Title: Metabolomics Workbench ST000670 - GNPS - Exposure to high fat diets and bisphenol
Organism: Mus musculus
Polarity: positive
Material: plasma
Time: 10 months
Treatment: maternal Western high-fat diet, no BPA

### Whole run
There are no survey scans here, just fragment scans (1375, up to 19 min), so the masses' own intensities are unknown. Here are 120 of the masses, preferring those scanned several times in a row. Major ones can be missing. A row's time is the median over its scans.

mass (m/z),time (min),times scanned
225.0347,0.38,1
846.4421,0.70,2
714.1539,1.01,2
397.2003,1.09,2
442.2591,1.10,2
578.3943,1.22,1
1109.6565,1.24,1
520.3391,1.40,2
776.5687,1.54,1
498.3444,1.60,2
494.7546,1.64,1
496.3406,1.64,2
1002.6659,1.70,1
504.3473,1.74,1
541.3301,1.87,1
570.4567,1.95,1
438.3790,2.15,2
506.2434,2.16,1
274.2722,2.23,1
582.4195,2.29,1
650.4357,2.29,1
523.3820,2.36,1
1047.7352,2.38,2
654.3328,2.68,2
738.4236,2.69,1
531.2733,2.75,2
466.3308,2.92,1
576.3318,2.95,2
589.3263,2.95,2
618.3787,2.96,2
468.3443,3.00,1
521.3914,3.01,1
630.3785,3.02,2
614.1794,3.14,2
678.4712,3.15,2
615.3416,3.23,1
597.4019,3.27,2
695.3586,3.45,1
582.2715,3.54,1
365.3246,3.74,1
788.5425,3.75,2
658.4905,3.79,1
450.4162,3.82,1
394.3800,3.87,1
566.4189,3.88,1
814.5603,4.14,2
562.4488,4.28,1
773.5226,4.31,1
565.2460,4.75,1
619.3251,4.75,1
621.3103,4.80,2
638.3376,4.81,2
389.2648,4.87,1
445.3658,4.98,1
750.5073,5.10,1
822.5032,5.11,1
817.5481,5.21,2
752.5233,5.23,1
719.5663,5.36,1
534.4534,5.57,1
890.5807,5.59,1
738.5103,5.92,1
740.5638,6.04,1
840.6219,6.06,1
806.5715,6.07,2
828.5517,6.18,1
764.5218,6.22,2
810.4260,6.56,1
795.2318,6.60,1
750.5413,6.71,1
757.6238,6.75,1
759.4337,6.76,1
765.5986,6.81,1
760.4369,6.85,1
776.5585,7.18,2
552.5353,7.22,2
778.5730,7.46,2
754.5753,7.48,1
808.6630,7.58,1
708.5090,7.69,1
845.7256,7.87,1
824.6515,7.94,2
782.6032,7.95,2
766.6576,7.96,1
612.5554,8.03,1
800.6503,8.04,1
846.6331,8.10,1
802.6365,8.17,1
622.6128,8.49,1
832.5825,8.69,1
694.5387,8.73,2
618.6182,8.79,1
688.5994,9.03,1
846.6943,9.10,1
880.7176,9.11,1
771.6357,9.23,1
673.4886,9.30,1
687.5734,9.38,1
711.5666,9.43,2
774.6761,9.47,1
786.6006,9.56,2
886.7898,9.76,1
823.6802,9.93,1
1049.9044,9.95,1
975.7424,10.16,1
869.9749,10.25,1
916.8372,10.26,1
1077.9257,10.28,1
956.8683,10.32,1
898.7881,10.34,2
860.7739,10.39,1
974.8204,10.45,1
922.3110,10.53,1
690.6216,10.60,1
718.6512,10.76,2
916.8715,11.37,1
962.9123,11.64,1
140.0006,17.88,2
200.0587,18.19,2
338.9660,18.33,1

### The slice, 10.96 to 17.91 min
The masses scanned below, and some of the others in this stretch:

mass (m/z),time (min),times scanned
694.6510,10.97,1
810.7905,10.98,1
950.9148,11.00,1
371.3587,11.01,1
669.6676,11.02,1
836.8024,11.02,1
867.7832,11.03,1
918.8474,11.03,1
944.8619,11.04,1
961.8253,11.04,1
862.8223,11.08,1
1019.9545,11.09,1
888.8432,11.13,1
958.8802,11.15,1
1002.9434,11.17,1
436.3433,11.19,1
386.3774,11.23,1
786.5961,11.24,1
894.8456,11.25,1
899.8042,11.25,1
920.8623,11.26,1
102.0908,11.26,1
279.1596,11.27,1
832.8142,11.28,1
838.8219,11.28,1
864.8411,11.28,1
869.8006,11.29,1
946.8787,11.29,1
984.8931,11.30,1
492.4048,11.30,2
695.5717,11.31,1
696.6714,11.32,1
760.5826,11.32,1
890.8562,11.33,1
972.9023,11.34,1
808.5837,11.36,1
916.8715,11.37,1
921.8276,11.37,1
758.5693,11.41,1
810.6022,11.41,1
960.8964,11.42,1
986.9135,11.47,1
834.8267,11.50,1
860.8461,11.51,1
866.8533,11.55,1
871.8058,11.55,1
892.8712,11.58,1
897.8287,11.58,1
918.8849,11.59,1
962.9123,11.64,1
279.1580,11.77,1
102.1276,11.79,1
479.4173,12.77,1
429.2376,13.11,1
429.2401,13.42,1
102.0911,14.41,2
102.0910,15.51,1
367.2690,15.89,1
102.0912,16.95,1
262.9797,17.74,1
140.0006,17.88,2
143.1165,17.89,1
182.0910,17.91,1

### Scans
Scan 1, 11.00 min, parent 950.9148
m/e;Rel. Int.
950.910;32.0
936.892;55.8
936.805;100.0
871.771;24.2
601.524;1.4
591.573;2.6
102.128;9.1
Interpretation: Best ion formula, uncertain: C60H120NO6+.

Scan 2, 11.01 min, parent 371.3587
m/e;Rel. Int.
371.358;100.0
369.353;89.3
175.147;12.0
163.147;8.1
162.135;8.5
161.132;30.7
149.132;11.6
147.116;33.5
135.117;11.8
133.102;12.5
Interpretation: Best ion formula, uncertain: C27H45+. The selected precursor is its M+2 isotope peak.

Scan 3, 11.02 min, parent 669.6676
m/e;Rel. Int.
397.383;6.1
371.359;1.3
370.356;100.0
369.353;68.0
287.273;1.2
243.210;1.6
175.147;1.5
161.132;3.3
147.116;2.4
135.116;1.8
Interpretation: Formula candidates: C45H85N2O+, score 0.46.

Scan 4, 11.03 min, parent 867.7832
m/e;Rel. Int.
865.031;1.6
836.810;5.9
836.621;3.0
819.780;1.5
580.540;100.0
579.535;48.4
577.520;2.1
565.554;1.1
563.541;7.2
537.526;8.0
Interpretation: Best ion formula, uncertain: C55H104NaO5+.
Annotated peaks:
- 537.526 C35H69O3+

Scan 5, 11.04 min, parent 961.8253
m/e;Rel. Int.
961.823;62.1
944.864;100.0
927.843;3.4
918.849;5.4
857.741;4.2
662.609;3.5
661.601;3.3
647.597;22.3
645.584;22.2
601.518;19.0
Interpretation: Best ion formula, uncertain: C61H110NaO6+. This scan alone may not settle the call.

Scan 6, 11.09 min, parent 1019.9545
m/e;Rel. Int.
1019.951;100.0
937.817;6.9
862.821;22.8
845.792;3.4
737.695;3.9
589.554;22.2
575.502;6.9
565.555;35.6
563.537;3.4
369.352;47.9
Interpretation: Best ion formula, uncertain: C72H123O2+. This scan alone may not settle the call.

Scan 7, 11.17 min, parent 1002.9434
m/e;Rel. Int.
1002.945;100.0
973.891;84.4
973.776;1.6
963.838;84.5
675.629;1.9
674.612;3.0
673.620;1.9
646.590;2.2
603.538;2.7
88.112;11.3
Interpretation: Best ion formula, uncertain: C64H124NO6+. This scan alone may not settle the call. Some main peaks are unassigned, so the spectrum may be mixed.

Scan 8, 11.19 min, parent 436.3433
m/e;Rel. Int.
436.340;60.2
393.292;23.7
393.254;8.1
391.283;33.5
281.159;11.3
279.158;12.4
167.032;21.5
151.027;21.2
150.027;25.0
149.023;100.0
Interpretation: Ion C26H46NO4+, likely [M+NH4]+ of C26H42O4; structure open. Class: Benzene and substituted derivatives.
Annotated peaks:
- 436.340 C26H46NO4+ precursor
- 391.283 C24H39O4+ loss of C2H7N
- 279.158 C16H23O4+
- 167.032 C8H7O4+
- 149.023 C8H5O3+

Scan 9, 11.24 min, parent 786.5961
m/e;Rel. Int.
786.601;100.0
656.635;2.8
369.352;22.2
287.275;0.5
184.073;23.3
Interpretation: Best ion formula, uncertain: C44H85NO8P+.
Annotated peaks:
- 786.601 C44H85NO8P+ precursor
- 369.352 C27H45+
- 184.073 C5H15NO4P+

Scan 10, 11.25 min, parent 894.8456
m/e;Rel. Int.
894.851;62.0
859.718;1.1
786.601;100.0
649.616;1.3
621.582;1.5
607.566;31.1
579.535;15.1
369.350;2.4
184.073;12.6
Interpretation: [M+NH4]+ of TG 53:0, C56H108O6 (rule-based lipid annotation). Only the total of carbons and double bonds is known.
Annotated peaks:
- 894.851 C56H112NO6+ precursor
- 607.566 C39H75O4+
- 579.535 C37H71O4+

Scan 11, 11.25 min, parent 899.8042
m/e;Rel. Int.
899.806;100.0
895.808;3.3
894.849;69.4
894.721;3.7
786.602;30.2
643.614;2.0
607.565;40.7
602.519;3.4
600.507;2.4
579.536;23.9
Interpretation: Appears at about the same time as scan 10, and the two masses fit one molecule, C56H108O6, as [M+NH4]+ there and [M+Na]+ here. The ion is then C56H108NaO6+.

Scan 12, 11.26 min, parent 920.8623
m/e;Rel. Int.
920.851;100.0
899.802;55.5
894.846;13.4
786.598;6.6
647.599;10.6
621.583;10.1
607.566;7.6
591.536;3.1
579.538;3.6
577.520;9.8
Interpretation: Best ion formula, uncertain: C58H114NO6+.

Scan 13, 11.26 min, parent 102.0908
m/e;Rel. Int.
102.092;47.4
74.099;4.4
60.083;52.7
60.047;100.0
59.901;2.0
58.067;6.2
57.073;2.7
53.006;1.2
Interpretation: Best ion formula, uncertain: C5H12NO+.

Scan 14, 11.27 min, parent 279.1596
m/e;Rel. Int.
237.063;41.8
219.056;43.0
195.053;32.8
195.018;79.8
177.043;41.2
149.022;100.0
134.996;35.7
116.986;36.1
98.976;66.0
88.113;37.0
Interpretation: Ion C16H23O4+, likely [M+H]+ of C16H22O4; structure open. Some main peaks are unassigned, so the spectrum may be mixed.

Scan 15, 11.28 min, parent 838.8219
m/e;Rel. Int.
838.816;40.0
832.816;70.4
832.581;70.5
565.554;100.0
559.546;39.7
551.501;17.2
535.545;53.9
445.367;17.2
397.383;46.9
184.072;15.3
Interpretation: Best ion formula, uncertain: C53H108NO5+.

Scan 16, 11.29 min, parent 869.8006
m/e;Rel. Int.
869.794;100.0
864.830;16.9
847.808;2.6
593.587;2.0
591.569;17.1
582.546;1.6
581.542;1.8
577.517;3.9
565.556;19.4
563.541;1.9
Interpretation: Best ion formula, uncertain: C55H106NaO5+.
Annotated peaks:
- 869.794 C55H106NaO5+ precursor
- 593.587 C39H77O3+
- 565.556 C37H73O3+

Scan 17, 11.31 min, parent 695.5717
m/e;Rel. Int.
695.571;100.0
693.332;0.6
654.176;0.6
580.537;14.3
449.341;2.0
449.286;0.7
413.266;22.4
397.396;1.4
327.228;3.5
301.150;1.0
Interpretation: Best ion formula, uncertain: C47H76NaO2+. This scan alone may not settle the call.

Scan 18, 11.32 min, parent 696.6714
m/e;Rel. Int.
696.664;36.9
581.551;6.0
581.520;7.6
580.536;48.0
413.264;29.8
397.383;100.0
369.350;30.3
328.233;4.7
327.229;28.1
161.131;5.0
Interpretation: Ion C47H86NO2+, likely [M+NH4]+ of C47H82O2; structure open. Class: Steroids and steroid derivatives.
Annotated peaks:
- 696.664 C47H86NO2+ precursor
- 397.383 C29H49+
- 369.350 C27H45+
- 327.229 C22H31O2+
- 161.131 C12H17+
Structure candidates for C47H82O2 [M+NH4]+, most likely first:
- SE 29:1/18:1, CCCCCCC=CCCCCCCCCCC(=O)OC1CCC2(C)C(=CCC3C2CCC2(C)C(C(C)CCC(CC)C(C)C)CCC32)C1: 18%
- CCCCCCCCCC=CCCCCCCCC(=O)OC1CCC2(C)C(=CCC3C2CCC2(C)C(C(C)CCC(C)C(C)C)CCC32)C1: 5%
- something else: 77%

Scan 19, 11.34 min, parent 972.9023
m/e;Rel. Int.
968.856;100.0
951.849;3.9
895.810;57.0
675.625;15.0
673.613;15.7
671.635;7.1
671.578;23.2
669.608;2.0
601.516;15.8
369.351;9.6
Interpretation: Best ion formula, uncertain: C62H118NO6+. Class: Glycerolipids.
Annotated peaks:
- 895.810 C59H107O5+
- 675.625 C44H83O4+
- 673.613 C44H81O4+
- 671.635 C45H83O3+
- 601.516 C39H69O4+
- 369.351 C27H45+

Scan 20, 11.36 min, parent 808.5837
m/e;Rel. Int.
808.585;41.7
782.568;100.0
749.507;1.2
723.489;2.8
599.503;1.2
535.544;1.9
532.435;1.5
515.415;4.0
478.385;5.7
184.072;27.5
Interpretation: Composition C44H84NNaO8P+; not identified further.

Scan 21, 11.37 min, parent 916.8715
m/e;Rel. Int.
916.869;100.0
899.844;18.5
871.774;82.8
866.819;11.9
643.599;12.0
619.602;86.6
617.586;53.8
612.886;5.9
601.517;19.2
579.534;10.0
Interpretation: Ion C59H114NO5+, likely [M+NH4]+ of C59H110O5; structure open.
Annotated peaks:
- 916.869 C59H114NO5+ precursor
- 899.844 C59H111O5+ loss of NH3
- 643.599 C43H79O3+
- 619.602 C41H79O3+
- 617.586 C41H77O3+
- 579.534 C37H71O4+

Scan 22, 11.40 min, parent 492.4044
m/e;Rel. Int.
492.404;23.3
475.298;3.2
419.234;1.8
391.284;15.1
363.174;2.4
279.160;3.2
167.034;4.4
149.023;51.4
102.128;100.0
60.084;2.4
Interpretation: Best ion formula, uncertain: C30H54NO4+. This scan alone may not settle the call.
Annotated peaks:
- 492.404 C30H54NO4+ precursor
- 391.284 C24H39O4+
- 167.034 C8H7O4+
- 149.023 C8H5O3+

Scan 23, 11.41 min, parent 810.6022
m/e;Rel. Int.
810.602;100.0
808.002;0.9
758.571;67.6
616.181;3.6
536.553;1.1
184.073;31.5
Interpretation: Ion C46H85NO8P+, likely [M+H]+ of C46H84NO8P; structure open. Class: Glycerophospholipids.
Annotated peaks:
- 810.602 C46H85NO8P+ precursor
- 758.571 C42H81NO8P+ loss of C4H4
- 184.073 C5H15NO4P+

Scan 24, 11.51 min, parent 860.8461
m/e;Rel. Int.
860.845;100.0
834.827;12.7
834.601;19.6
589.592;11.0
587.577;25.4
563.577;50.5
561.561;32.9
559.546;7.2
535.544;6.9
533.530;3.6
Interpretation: Best ion formula, uncertain: C56H110NO4+.
Annotated peaks:
- 860.845 C56H110NO4+ precursor
- 834.827 C54H108NO4+ loss of C2H2
- 589.592 C40H77O2+
- 587.577 C40H75O2+
- 563.577 C38H75O2+
- 561.561 C38H73O2+
- 559.546 C38H71O2+
- 535.544 C36H71O2+
- 533.530 C36H69O2+

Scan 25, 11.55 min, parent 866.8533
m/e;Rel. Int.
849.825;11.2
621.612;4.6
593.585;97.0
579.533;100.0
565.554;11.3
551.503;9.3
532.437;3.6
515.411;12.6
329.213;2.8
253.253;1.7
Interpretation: Composition C55H112NO5+; not identified further. Class: Glycerolipids.
Annotated peaks:
- 849.825 C55H109O5+ loss of NH3
- 621.612 C41H81O3+
- 593.585 C39H77O3+
- 565.554 C37H73O3+

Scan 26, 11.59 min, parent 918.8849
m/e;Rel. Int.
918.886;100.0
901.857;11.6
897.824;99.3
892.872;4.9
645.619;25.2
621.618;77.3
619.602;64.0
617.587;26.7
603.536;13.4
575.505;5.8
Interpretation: Composition C59H116NO5+; not identified further.
Annotated peaks:
- 918.886 C59H116NO5+ precursor
- 901.857 C59H113O5+ loss of NH3
- 892.872 C57H114NO5+ loss of C2H2
- 645.619 C43H81O3+
- 621.618 C41H81O3+
- 619.602 C41H79O3+
- 617.587 C41H77O3+

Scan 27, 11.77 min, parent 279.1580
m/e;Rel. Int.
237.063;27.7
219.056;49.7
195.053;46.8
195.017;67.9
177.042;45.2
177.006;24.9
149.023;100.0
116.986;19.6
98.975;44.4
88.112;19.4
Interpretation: Ion C16H23O4+, likely [M+H]+ of C16H22O4; structure open. Some main peaks are unassigned, so the spectrum may be mixed.

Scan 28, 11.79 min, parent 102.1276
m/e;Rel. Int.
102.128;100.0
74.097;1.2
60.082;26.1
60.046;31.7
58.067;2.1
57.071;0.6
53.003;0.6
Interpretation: Best ion formula, uncertain: C6H16N+.

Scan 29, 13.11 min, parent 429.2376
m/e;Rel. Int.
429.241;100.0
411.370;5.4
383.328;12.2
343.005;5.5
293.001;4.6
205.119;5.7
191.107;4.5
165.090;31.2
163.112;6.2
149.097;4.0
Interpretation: No annotation.

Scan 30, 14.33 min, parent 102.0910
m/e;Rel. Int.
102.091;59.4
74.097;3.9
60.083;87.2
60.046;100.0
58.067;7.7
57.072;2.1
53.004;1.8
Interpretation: Best ion formula, uncertain: C5H12NO+.

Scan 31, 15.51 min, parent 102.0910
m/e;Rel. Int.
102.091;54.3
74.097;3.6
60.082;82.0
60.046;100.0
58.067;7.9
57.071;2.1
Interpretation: Best ion formula, uncertain: C5H12NO+.

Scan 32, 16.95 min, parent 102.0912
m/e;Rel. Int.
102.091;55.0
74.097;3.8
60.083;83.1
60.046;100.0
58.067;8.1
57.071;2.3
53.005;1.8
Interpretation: Best ion formula, uncertain: C5H12NO+.

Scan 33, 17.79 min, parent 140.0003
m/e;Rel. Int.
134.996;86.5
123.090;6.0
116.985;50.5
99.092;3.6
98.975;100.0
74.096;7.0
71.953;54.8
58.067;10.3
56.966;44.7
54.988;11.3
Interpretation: Likely inorganic or metal-containing ion.

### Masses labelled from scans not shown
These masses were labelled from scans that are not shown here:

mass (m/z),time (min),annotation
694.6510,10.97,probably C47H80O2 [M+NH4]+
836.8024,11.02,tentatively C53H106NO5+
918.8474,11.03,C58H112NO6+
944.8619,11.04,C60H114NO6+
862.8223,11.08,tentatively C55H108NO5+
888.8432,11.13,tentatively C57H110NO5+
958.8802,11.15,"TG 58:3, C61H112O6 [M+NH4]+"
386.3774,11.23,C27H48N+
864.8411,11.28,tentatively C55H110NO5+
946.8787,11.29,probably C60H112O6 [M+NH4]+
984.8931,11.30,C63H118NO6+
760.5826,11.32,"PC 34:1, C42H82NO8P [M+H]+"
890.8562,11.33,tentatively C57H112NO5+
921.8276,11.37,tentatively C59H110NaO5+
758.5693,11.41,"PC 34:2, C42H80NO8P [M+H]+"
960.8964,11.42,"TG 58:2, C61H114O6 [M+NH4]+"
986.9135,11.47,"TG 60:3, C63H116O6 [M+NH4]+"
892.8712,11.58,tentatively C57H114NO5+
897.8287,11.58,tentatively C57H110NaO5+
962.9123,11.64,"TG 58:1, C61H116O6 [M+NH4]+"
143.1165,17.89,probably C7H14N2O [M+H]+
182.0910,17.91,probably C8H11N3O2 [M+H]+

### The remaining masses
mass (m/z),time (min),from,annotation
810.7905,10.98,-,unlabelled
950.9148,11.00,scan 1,tentatively C60H120NO6+
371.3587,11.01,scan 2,perhaps an isotope peak of C27H45+
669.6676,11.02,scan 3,unlabelled
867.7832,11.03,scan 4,tentatively C55H104NaO5+
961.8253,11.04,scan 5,tentatively C61H110NaO6+
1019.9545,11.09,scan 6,tentatively C72H123O2+
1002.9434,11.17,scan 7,tentatively C64H124NO6+ (the spectrum may be mixed)
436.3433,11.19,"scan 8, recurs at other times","probably C26H42O4 [M+NH4]+ (perhaps background, or a peak's tail)"
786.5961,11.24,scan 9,tentatively C44H85NO8P+
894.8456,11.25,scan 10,"TG 53:0, C56H108O6 [M+NH4]+"
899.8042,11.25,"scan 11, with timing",probably [M+Na]+ of the molecule that gives 894.8456 (TG 53:0)
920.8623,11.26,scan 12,tentatively C58H114NO6+
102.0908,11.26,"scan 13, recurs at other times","tentatively C5H12NO+ (perhaps background, or a peak's tail)"
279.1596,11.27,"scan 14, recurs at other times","probably C16H22O4 [M+H]+ (the spectrum may be mixed) (perhaps background, or a peak's tail)"
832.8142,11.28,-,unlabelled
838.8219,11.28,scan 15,tentatively C53H108NO5+
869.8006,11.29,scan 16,tentatively C55H106NaO5+
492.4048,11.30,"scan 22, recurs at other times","tentatively C30H54NO4+ (perhaps background, or a peak's tail)"
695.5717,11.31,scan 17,tentatively C47H76NaO2+
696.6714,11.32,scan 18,probably C47H82O2 [M+NH4]+
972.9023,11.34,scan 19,tentatively C62H118NO6+
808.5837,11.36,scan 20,probably C44H84NNaO8P+
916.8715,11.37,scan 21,probably C59H110O5 [M+NH4]+
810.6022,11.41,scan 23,probably C46H84NO8P [M+H]+
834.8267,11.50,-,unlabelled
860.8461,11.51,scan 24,tentatively C56H110NO4+
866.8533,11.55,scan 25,C55H112NO5+
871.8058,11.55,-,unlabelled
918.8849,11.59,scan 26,C59H116NO5+
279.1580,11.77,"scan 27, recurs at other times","probably C16H22O4 [M+H]+ (the spectrum may be mixed) (perhaps background, or a peak's tail)"
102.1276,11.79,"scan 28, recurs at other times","tentatively C6H16N+ (perhaps background, or a peak's tail)"
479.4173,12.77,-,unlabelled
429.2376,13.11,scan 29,unlabelled
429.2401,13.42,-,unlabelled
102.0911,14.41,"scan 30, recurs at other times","tentatively C5H12NO+ (perhaps background, or a peak's tail)"
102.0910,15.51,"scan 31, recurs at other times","tentatively C5H12NO+ (perhaps background, or a peak's tail)"
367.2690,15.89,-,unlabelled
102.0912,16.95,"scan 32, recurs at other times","tentatively C5H12NO+ (perhaps background, or a peak's tail)"
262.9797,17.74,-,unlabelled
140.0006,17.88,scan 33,probably an inorganic or metal-containing ion

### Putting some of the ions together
- At 11.25 min, 2 masses probably come from one molecule, TG 53:0 (C56H108O6): 894.8456 [M+NH4]+ and 899.8042 [M+Na]+.